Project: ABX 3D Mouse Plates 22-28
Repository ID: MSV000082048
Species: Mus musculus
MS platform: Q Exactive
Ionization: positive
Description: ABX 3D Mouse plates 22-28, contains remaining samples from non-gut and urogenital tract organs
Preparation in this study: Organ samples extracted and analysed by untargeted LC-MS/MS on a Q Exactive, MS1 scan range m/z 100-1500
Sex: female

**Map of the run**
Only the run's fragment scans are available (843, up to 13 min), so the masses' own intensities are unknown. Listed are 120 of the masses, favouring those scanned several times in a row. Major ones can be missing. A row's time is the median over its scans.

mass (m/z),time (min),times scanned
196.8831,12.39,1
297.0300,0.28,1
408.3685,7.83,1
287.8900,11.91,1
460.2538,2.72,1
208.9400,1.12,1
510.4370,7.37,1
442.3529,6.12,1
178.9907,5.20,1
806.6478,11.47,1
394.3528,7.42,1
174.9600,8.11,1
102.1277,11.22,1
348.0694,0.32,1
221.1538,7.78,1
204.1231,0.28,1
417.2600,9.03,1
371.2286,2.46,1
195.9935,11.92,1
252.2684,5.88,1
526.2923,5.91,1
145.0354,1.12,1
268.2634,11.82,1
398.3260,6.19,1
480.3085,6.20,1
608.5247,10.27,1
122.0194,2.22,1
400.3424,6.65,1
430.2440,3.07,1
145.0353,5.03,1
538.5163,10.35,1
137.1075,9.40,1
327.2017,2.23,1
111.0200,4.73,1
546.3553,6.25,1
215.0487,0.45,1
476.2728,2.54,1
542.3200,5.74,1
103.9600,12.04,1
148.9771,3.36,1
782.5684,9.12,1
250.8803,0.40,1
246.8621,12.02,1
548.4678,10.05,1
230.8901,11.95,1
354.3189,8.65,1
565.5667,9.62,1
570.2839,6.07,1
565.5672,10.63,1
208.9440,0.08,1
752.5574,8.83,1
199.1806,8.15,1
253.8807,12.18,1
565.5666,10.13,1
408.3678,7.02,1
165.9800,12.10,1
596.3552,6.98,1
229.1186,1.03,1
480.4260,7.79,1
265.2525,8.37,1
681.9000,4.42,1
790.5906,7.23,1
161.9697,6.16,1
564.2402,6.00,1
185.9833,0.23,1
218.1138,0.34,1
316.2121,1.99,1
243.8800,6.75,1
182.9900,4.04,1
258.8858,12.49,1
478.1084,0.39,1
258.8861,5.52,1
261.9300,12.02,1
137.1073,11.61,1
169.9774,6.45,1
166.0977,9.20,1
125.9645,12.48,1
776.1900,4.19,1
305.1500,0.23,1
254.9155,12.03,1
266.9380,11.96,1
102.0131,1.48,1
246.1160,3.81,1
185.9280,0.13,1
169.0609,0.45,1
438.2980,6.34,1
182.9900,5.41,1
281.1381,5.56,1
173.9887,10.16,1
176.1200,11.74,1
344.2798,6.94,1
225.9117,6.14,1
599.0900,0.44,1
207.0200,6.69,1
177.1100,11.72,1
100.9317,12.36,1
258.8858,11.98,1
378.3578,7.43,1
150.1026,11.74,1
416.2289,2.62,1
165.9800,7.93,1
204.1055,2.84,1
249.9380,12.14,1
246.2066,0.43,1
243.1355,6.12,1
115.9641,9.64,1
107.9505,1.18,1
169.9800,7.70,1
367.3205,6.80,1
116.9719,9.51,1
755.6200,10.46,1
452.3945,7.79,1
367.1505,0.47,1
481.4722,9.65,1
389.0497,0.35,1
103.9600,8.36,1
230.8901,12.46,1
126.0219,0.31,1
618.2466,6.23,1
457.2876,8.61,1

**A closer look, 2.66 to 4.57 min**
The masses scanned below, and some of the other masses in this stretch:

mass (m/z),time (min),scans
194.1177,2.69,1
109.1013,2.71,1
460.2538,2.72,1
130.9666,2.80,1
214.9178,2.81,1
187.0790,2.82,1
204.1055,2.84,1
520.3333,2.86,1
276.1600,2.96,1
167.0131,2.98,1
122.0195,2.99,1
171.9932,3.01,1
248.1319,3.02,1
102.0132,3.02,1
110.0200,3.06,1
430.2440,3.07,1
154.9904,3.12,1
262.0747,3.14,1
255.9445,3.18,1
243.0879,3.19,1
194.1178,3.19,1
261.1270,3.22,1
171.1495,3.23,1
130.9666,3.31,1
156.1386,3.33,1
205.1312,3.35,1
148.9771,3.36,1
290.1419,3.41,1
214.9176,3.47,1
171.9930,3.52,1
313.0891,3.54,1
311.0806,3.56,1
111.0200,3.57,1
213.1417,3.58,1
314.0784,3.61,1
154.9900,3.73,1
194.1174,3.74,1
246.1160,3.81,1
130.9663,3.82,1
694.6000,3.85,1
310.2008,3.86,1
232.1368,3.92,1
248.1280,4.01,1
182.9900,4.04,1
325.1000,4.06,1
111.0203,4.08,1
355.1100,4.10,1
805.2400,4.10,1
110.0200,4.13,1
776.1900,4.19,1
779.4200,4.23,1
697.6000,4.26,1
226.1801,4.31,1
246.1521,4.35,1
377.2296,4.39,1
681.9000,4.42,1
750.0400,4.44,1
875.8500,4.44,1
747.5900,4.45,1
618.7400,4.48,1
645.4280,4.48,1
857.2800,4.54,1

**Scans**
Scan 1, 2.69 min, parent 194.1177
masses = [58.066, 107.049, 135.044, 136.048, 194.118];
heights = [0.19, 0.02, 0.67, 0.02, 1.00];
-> Tentatively (4-carboxyphenyl)methyl-trimethylazanium, C[N+](C)(C)Cc1ccc(C(=O)O)cc1 (C11H16NO2, [M]+). Confidence 0.58.
Structure candidates for C11H16NO2 [M]+, most likely first: (4-carboxyphenyl)methyl-trimethylazanium, C[N+](C)(C)Cc1ccc(C(=O)O)cc1 (0.58); (3-carboxyphenyl)methyl-trimethylazanium, C[N+](C)(C)Cc1cccc(C(=O)O)c1 (0.06); none of these (0.36)
Peak assignments: m/z 194.118 C11H16NO2+ precursor; m/z 135.044 C8H7O2+ (C3H9N lost); m/z 58.066 C3H8N+

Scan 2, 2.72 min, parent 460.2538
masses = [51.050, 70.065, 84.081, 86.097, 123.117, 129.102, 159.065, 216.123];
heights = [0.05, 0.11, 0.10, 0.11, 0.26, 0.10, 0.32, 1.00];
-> Best ion formula, uncertain: C22H38NO9+. A better scan would help confirm this. Confidence 0.73.
Peak assignments: m/z 216.123 C10H18NO4+; m/z 159.065 C7H11O4+; m/z 123.117 C9H15+; m/z 86.097 C5H12N+; m/z 84.081 C5H10N+; m/z 70.065 C4H8N+

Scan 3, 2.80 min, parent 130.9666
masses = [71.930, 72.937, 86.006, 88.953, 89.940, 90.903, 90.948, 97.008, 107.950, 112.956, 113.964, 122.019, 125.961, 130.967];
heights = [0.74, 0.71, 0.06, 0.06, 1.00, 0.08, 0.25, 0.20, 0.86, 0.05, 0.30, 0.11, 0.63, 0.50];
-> Probably not a sample metabolite as such: iron adduct ion, FeC2H5NO2+. Confidence 0.97.

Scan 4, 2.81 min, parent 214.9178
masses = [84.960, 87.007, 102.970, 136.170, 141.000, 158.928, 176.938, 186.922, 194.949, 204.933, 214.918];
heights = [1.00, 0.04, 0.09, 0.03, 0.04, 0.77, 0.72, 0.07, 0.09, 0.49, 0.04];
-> Reads as inorganic or metal-containing ion. Confidence 0.80.

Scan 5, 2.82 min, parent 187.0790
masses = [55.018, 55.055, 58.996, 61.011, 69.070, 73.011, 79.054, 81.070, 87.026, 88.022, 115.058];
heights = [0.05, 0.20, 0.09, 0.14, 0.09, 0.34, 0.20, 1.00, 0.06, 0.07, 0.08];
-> Best ion formula, uncertain: C9H15O2S+. Confidence 0.69.
Peak assignments: m/z 115.058 C6H11S+ (C3H4O2 lost); m/z 87.026 C4H7S+; m/z 81.070 C6H9+; m/z 79.054 C6H7+; m/z 73.011 C3H5S+; m/z 69.070 C5H9+; m/z 61.011 C2H5S+; m/z 58.996 C2H3S+; m/z 55.055 C4H7+; m/z 55.018 C3H3O+

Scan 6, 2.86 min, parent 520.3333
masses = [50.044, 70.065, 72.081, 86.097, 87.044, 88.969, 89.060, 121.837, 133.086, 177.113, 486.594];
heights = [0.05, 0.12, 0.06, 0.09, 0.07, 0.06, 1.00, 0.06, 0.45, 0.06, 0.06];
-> [M+NH4]+ of C22H46O12, probably undecaethylene glycol, OCCOCCOCCOCCOCCOCCOCCOCCOCCOCCOCCO. Confidence 0.76.
Structure candidates for C22H46O12 [M+NH4]+, most likely first: undecaethylene glycol, OCCOCCOCCOCCOCCOCCOCCOCCOCCOCCOCCO (0.76); none of these (0.24)
Peak assignments: m/z 177.113 C8H17O4+; m/z 133.086 C6H13O3+; m/z 89.060 C4H9O2+; m/z 87.044 C4H7O2+

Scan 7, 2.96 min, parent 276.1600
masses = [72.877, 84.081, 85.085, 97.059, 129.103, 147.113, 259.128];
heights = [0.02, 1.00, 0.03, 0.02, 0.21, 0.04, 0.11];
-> Low-mass fragments fit 129.103 C6H13N2O+, 84.081 C5H10N+. Possible markers: 84.081 (lysine or pipecolate immonium). Candidate ion formulas, none certain: C16H22NO3+ 0.22. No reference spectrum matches.

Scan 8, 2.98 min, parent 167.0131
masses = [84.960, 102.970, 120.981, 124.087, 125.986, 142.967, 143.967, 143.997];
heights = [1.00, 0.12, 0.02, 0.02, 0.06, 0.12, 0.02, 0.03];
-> Reads as inorganic or metal-containing ion. Confidence 0.80.

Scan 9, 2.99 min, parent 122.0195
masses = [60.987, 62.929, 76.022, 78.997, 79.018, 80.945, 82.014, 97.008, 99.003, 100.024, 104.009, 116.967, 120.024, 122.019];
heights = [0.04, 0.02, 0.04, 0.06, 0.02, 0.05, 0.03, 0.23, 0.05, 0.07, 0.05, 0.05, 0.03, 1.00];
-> Mass differences fit H2O to 104.009. No confident formula. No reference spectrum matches.

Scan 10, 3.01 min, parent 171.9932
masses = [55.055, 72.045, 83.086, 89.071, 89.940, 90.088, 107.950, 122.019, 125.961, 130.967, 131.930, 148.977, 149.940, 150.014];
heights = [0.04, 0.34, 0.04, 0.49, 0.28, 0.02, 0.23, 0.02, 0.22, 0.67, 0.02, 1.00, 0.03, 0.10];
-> Reads as inorganic or metal-containing ion. Confidence 0.80.

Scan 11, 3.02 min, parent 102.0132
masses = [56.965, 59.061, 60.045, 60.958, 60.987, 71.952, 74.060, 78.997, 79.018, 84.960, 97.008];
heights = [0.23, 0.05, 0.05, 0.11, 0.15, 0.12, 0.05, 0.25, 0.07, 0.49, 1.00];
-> Reads as inorganic or metal-containing ion. Confidence 0.80.

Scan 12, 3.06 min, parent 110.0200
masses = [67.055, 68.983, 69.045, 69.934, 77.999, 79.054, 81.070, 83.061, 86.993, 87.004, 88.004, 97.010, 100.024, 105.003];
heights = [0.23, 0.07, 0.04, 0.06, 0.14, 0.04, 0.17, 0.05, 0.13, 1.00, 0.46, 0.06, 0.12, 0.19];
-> Reads as inorganic or metal-containing ion. A better scan would help confirm this. Confidence 0.89.

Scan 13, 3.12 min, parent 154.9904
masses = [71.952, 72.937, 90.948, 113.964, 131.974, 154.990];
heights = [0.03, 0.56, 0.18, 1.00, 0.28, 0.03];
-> Reads as inorganic or metal-containing ion. Confidence 0.80.

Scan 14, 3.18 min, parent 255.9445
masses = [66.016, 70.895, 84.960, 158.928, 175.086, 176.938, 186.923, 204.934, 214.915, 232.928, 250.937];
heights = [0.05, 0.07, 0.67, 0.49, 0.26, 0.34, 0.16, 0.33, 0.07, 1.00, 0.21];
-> Reads as inorganic or metal-containing ion. Confidence 0.80.

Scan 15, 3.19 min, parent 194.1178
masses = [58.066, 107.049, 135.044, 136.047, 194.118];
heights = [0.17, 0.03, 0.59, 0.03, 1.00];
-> Tentatively (4-carboxyphenyl)methyl-trimethylazanium, C[N+](C)(C)Cc1ccc(C(=O)O)cc1 (C11H16NO2, [M]+). Confidence 0.58.
Structure candidates for C11H16NO2 [M]+, most likely first: (4-carboxyphenyl)methyl-trimethylazanium, C[N+](C)(C)Cc1ccc(C(=O)O)cc1 (0.58); (3-carboxyphenyl)methyl-trimethylazanium, C[N+](C)(C)Cc1cccc(C(=O)O)c1 (0.06); none of these (0.36)
Peak assignments: m/z 194.118 C11H16NO2+ precursor; m/z 135.044 C8H7O2+ (C3H9N lost); m/z 107.049 C7H7O+ (C4H9NO lost); m/z 58.066 C3H8N+

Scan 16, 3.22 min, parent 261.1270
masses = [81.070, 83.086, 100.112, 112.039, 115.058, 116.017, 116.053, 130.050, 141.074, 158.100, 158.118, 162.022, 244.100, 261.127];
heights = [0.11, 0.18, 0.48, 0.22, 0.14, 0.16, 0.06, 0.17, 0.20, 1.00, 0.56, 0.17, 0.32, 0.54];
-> Tentatively 2-[(2-pentyl-1,3-thiazolidine-4-carbonyl)amino]acetic acid, CCCCCC1NC(C(=O)NCC(=O)O)CS1 or a related isomer (C11H20N2O3S, [M+H]+). Confidence 0.66. Class: Carboxylic acids and derivatives.
Peak assignments: m/z 261.127 C11H21N2O3S+ precursor; m/z 244.100 C11H18NO3S+ (NH3 lost); m/z 162.022 C5H8NO3S+ (C6H13N lost); m/z 158.118 C8H16NO2+; m/z 158.100 C8H16NS+; m/z 141.074 C8H13S+; m/z 130.050 C5H8NO3+; m/z 116.053 C5H10NS+; m/z 116.017 C4H6NOS+; m/z 115.058 C6H11S+; m/z 112.039 C5H6NO2+; m/z 100.112 C6H14N+; m/z 83.086 C6H11+; m/z 81.070 C6H9+

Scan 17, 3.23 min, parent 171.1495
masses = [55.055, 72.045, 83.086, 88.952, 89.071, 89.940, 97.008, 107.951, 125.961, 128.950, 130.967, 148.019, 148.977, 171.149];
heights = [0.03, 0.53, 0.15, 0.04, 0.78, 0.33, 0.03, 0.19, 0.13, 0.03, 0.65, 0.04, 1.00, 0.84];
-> Best ion formula, uncertain: C9H19N2O+. Much of the strong signal is not assigned to this ion.

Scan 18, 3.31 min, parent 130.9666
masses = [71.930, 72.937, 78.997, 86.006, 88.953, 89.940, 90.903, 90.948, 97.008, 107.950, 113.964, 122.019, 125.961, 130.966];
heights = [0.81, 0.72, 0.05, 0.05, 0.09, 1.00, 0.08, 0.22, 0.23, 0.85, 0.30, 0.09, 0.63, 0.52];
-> Probably not a sample metabolite as such: iron adduct ion, FeC2H5NO2+. Confidence 0.97.

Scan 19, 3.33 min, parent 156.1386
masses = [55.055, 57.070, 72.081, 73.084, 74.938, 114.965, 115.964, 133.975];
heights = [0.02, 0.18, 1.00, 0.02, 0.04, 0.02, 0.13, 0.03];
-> Likely formula C9H17NO ([M+H]+, ion C9H18NO+). Confidence 0.85.
Peak assignments: m/z 72.081 C4H10N+ (C5H8O lost); m/z 57.070 C4H9+ (C5H9NO lost)

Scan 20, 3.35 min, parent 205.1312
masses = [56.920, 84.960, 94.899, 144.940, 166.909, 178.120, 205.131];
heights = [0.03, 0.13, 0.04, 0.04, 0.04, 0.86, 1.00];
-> Likely formula C10H18N2O ([M+Na]+, ion C10H18N2NaO+). A better scan would help confirm this. Confidence 0.92.
Peak assignments: m/z 205.131 C10H18N2NaO+ precursor; m/z 178.120 C9H17NNaO+ (HCN lost)

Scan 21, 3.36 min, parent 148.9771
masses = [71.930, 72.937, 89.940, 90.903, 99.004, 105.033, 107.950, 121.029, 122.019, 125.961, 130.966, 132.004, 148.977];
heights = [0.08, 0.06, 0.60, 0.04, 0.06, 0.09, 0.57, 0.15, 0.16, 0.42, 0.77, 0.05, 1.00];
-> Reads as inorganic or metal-containing ion. Confidence 0.80.

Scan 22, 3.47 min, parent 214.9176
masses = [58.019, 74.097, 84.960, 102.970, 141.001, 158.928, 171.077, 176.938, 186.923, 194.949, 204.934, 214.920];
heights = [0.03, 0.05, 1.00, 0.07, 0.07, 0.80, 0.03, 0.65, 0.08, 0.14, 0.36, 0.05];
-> Reads as inorganic or metal-containing ion. Confidence 0.80.

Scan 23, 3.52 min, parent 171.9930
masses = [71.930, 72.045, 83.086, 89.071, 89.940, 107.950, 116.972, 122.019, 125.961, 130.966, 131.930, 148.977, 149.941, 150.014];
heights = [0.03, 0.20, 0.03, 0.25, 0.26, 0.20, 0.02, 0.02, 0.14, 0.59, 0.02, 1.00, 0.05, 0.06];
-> Reads as inorganic or metal-containing ion. Confidence 0.80.

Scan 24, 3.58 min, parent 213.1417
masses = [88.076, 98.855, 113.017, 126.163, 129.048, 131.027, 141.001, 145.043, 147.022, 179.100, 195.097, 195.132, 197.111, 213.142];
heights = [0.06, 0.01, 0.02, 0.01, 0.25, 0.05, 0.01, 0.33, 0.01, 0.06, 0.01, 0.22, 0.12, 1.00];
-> Mass differences fit H2O to 195.132. No confident formula. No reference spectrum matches.

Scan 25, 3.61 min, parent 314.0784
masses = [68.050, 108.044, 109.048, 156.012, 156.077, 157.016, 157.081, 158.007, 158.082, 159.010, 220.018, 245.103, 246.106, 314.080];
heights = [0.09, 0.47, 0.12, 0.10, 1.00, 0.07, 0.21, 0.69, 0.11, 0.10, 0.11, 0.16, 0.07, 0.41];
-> Low-mass fragments fit 158.082 C7H12NO3+, 156.077 C6H10N3O2+, 108.044 C6H6NO+, 68.050 C4H6N+. No confident formula. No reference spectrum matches.

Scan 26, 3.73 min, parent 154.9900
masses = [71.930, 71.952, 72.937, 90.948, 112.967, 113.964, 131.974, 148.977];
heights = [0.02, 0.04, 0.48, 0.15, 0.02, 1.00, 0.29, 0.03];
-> Reads as inorganic or metal-containing ion. Confidence 0.80.

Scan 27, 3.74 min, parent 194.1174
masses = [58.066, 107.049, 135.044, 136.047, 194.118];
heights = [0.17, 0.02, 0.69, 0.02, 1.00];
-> Tentatively (4-carboxyphenyl)methyl-trimethylazanium, C[N+](C)(C)Cc1ccc(C(=O)O)cc1 (C11H16NO2, [M]+). Confidence 0.58.
Structure candidates for C11H16NO2 [M]+, most likely first: (4-carboxyphenyl)methyl-trimethylazanium, C[N+](C)(C)Cc1ccc(C(=O)O)cc1 (0.58); (3-carboxyphenyl)methyl-trimethylazanium, C[N+](C)(C)Cc1cccc(C(=O)O)c1 (0.06); none of these (0.36)
Peak assignments: m/z 194.118 C11H16NO2+ precursor; m/z 135.044 C8H7O2+ (C3H9N lost); m/z 58.066 C3H8N+

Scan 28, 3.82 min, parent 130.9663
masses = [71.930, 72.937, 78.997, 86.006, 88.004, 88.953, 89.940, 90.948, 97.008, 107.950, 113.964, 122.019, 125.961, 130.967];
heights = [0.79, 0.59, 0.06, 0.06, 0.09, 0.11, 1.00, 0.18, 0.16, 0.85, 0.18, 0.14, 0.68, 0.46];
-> Probably not a sample metabolite as such: iron adduct ion, FeC2H5NO2+. Confidence 0.97.

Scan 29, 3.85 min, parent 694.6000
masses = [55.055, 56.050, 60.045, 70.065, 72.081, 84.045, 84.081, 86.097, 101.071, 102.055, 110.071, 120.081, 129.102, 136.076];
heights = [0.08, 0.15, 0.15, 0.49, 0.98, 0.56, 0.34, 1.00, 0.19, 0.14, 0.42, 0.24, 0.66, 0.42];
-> Low-mass fragments fit 136.076 C8H10NO+, 129.102 C6H13N2O+, 120.081 C8H10N+, 110.071 C5H8N3+, 102.055 C4H8NO2+, 101.071 C4H9N2O+, 86.097 C5H12N+, 84.081 C5H10N+, 84.045 C4H6NO+, 72.081 C4H10N+, 70.065 C4H8N+, 60.045 C2H6NO+, 56.050 C3H6N+, 55.055 C4H7+. Possible markers: 136.076 (tyrosine immonium), 120.081 (phenylalanine immonium), 110.071 (histidine immonium). No confident formula. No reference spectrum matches.

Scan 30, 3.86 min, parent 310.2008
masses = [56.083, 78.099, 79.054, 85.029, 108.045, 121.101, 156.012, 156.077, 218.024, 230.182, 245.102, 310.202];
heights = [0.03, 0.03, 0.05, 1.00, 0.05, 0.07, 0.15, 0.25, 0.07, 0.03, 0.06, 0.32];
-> The ion is C17H28NO4+. Confidence 0.92. Class: Fatty Acyls. A better scan would help confirm this.
Peak assignments: m/z 310.202 C17H28NO4+ precursor; m/z 121.101 C9H13+; m/z 108.045 C6H6NO+; m/z 85.029 C4H5O2+; m/z 79.054 C6H7+

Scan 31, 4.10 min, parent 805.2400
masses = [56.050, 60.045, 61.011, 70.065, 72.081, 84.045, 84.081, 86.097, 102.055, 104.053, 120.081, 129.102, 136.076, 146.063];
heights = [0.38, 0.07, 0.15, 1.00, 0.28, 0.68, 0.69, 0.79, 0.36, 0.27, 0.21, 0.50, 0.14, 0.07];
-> Low-mass fragments fit 136.076 C8H10NO+, 129.102 C6H13N2O+, 120.081 C8H10N+, 102.055 C4H8NO2+, 86.097 C5H12N+, 84.081 C5H10N+, 84.045 C4H6NO+, 72.081 C4H10N+, 70.065 C4H8N+, 60.045 C2H6NO+, 56.050 C3H6N+. Possible markers: 120.081 (phenylalanine immonium), 86.097 (leucine or isoleucine immonium), 84.081 (lysine or pipecolate immonium). No confident formula. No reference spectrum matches.

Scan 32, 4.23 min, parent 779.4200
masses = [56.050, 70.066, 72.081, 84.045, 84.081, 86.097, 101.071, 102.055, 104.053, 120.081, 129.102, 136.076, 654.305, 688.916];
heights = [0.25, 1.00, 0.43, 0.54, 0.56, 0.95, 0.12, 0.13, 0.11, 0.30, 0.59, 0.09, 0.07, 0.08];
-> Low-mass fragments fit 136.076 C8H10NO+, 129.102 C6H13N2O+, 120.081 C8H10N+, 102.055 C4H8NO2+, 101.071 C4H9N2O+, 86.097 C5H12N+, 84.081 C5H10N+, 84.045 C4H6NO+, 72.081 C4H10N+, 70.066 C4H8N+, 56.050 C3H6N+. Possible markers: 120.081 (phenylalanine immonium), 86.097 (leucine or isoleucine immonium), 84.081 (lysine or pipecolate immonium). No confident formula. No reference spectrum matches.

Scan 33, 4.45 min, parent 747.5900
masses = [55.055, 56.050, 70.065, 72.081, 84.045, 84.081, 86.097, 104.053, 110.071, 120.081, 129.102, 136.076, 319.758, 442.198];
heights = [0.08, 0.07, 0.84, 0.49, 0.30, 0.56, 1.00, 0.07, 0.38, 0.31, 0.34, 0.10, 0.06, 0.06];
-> Low-mass fragments fit 136.076 C8H10NO+, 129.102 C6H13N2O+, 120.081 C8H10N+, 110.071 C5H8N3+, 86.097 C5H12N+, 84.081 C5H10N+, 84.045 C4H6NO+, 72.081 C4H10N+, 70.065 C4H8N+, 56.050 C3H6N+, 55.055 C4H7+. Possible markers: 120.081 (phenylalanine immonium), 110.071 (histidine immonium), 86.097 (leucine or isoleucine immonium). No confident formula. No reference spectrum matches.

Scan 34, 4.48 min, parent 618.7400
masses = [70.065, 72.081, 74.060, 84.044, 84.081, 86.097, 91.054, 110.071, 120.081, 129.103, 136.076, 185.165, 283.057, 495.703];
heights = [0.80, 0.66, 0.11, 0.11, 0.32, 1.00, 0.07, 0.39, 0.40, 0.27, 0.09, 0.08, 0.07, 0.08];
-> Low-mass fragments fit 136.076 C8H10NO+, 129.103 C6H13N2O+, 120.081 C8H10N+, 110.071 C5H8N3+, 91.054 C7H7+, 86.097 C5H12N+, 84.081 C5H10N+, 84.044 C4H6NO+, 74.060 C3H8NO+, 72.081 C4H10N+, 70.065 C4H8N+. Possible markers: 120.081 (phenylalanine immonium), 110.071 (histidine immonium), 86.097 (leucine or isoleucine immonium). No confident formula. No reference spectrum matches.

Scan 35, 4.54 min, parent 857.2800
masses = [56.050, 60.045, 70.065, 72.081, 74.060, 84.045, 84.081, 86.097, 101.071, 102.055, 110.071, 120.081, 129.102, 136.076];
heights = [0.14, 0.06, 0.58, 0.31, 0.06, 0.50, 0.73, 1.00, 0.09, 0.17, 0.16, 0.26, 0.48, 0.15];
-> Low-mass fragments fit 136.076 C8H10NO+, 129.102 C6H13N2O+, 120.081 C8H10N+, 110.071 C5H8N3+, 102.055 C4H8NO2+, 101.071 C4H9N2O+, 86.097 C5H12N+, 84.081 C5H10N+, 84.045 C4H6NO+, 74.060 C3H8NO+, 72.081 C4H10N+, 70.065 C4H8N+, 60.045 C2H6NO+, 56.050 C3H6N+. Possible markers: 136.076 (tyrosine immonium), 120.081 (phenylalanine immonium), 110.071 (histidine immonium). No confident formula. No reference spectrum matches.

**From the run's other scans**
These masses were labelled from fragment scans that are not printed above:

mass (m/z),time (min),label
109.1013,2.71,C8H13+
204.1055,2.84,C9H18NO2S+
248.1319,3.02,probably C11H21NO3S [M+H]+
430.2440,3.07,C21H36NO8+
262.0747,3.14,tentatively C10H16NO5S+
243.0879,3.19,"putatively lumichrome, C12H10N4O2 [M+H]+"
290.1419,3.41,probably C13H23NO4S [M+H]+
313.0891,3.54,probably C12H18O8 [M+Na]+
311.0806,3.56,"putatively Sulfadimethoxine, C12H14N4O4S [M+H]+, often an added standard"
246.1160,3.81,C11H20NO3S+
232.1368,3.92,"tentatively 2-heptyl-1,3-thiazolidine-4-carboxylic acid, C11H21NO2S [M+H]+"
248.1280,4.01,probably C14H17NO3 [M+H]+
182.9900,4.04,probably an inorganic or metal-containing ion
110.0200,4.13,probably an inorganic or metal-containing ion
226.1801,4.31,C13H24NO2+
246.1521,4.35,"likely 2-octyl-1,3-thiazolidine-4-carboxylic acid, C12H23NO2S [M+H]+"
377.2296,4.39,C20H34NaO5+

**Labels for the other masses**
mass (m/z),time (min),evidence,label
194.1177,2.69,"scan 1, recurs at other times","tentatively (4-carboxyphenyl)methyl-trimethylazanium, C11H16NO2 [M]+, usually a lab contaminant (perhaps background, or a peak's tail)"
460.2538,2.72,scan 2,tentatively C22H38NO9+
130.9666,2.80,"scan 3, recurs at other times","probably an iron adduct ion (perhaps background, or a peak's tail)"
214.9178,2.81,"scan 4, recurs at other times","probably an inorganic or metal-containing ion (perhaps background, or a peak's tail)"
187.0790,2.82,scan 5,tentatively C9H15O2S+
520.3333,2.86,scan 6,"likely undecaethylene glycol, C22H46O12 [M+NH4]+, usually a lab contaminant"
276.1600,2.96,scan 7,unknown
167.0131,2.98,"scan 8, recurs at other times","probably an inorganic or metal-containing ion (perhaps background, or a peak's tail)"
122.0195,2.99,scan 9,unknown
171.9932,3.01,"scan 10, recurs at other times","probably an inorganic or metal-containing ion (perhaps background, or a peak's tail)"
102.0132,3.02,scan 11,probably an inorganic or metal-containing ion
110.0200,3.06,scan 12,probably an inorganic or metal-containing ion
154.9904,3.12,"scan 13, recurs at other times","probably an inorganic or metal-containing ion (perhaps background, or a peak's tail)"
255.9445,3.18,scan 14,probably an inorganic or metal-containing ion
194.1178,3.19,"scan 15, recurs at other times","tentatively (4-carboxyphenyl)methyl-trimethylazanium, C11H16NO2 [M]+, usually a lab contaminant (perhaps background, or a peak's tail)"
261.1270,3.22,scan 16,"tentatively 2-[(2-pentyl-1,3-thiazolidine-4-carbonyl)amino]acetic acid or an isomer, C11H20N2O3S [M+H]+"
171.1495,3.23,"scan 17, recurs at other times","tentatively C9H19N2O+ (the spectrum may be mixed) (perhaps background, or a peak's tail)"
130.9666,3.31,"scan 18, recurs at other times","probably an iron adduct ion (perhaps background, or a peak's tail)"
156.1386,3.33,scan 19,probably C9H17NO [M+H]+
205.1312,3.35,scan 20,probably C10H18N2O [M+Na]+
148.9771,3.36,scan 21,probably an inorganic or metal-containing ion
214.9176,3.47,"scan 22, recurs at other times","probably an inorganic or metal-containing ion (perhaps background, or a peak's tail)"
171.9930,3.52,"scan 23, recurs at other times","probably an inorganic or metal-containing ion (perhaps background, or a peak's tail)"
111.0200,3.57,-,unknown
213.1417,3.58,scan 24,unknown
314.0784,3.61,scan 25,unknown
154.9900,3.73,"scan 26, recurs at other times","probably an inorganic or metal-containing ion (perhaps background, or a peak's tail)"
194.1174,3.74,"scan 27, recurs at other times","tentatively (4-carboxyphenyl)methyl-trimethylazanium, C11H16NO2 [M]+, usually a lab contaminant (perhaps background, or a peak's tail)"
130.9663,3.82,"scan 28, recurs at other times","probably an iron adduct ion (perhaps background, or a peak's tail)"
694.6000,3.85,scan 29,unknown
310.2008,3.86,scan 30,probably C17H28NO4+
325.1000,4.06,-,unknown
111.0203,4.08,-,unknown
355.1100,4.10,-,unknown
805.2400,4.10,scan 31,unknown
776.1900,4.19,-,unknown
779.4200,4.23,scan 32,unknown
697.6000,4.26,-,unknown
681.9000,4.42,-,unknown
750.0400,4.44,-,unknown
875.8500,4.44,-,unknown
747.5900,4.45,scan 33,unknown
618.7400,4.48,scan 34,unknown
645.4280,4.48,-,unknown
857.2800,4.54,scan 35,unknown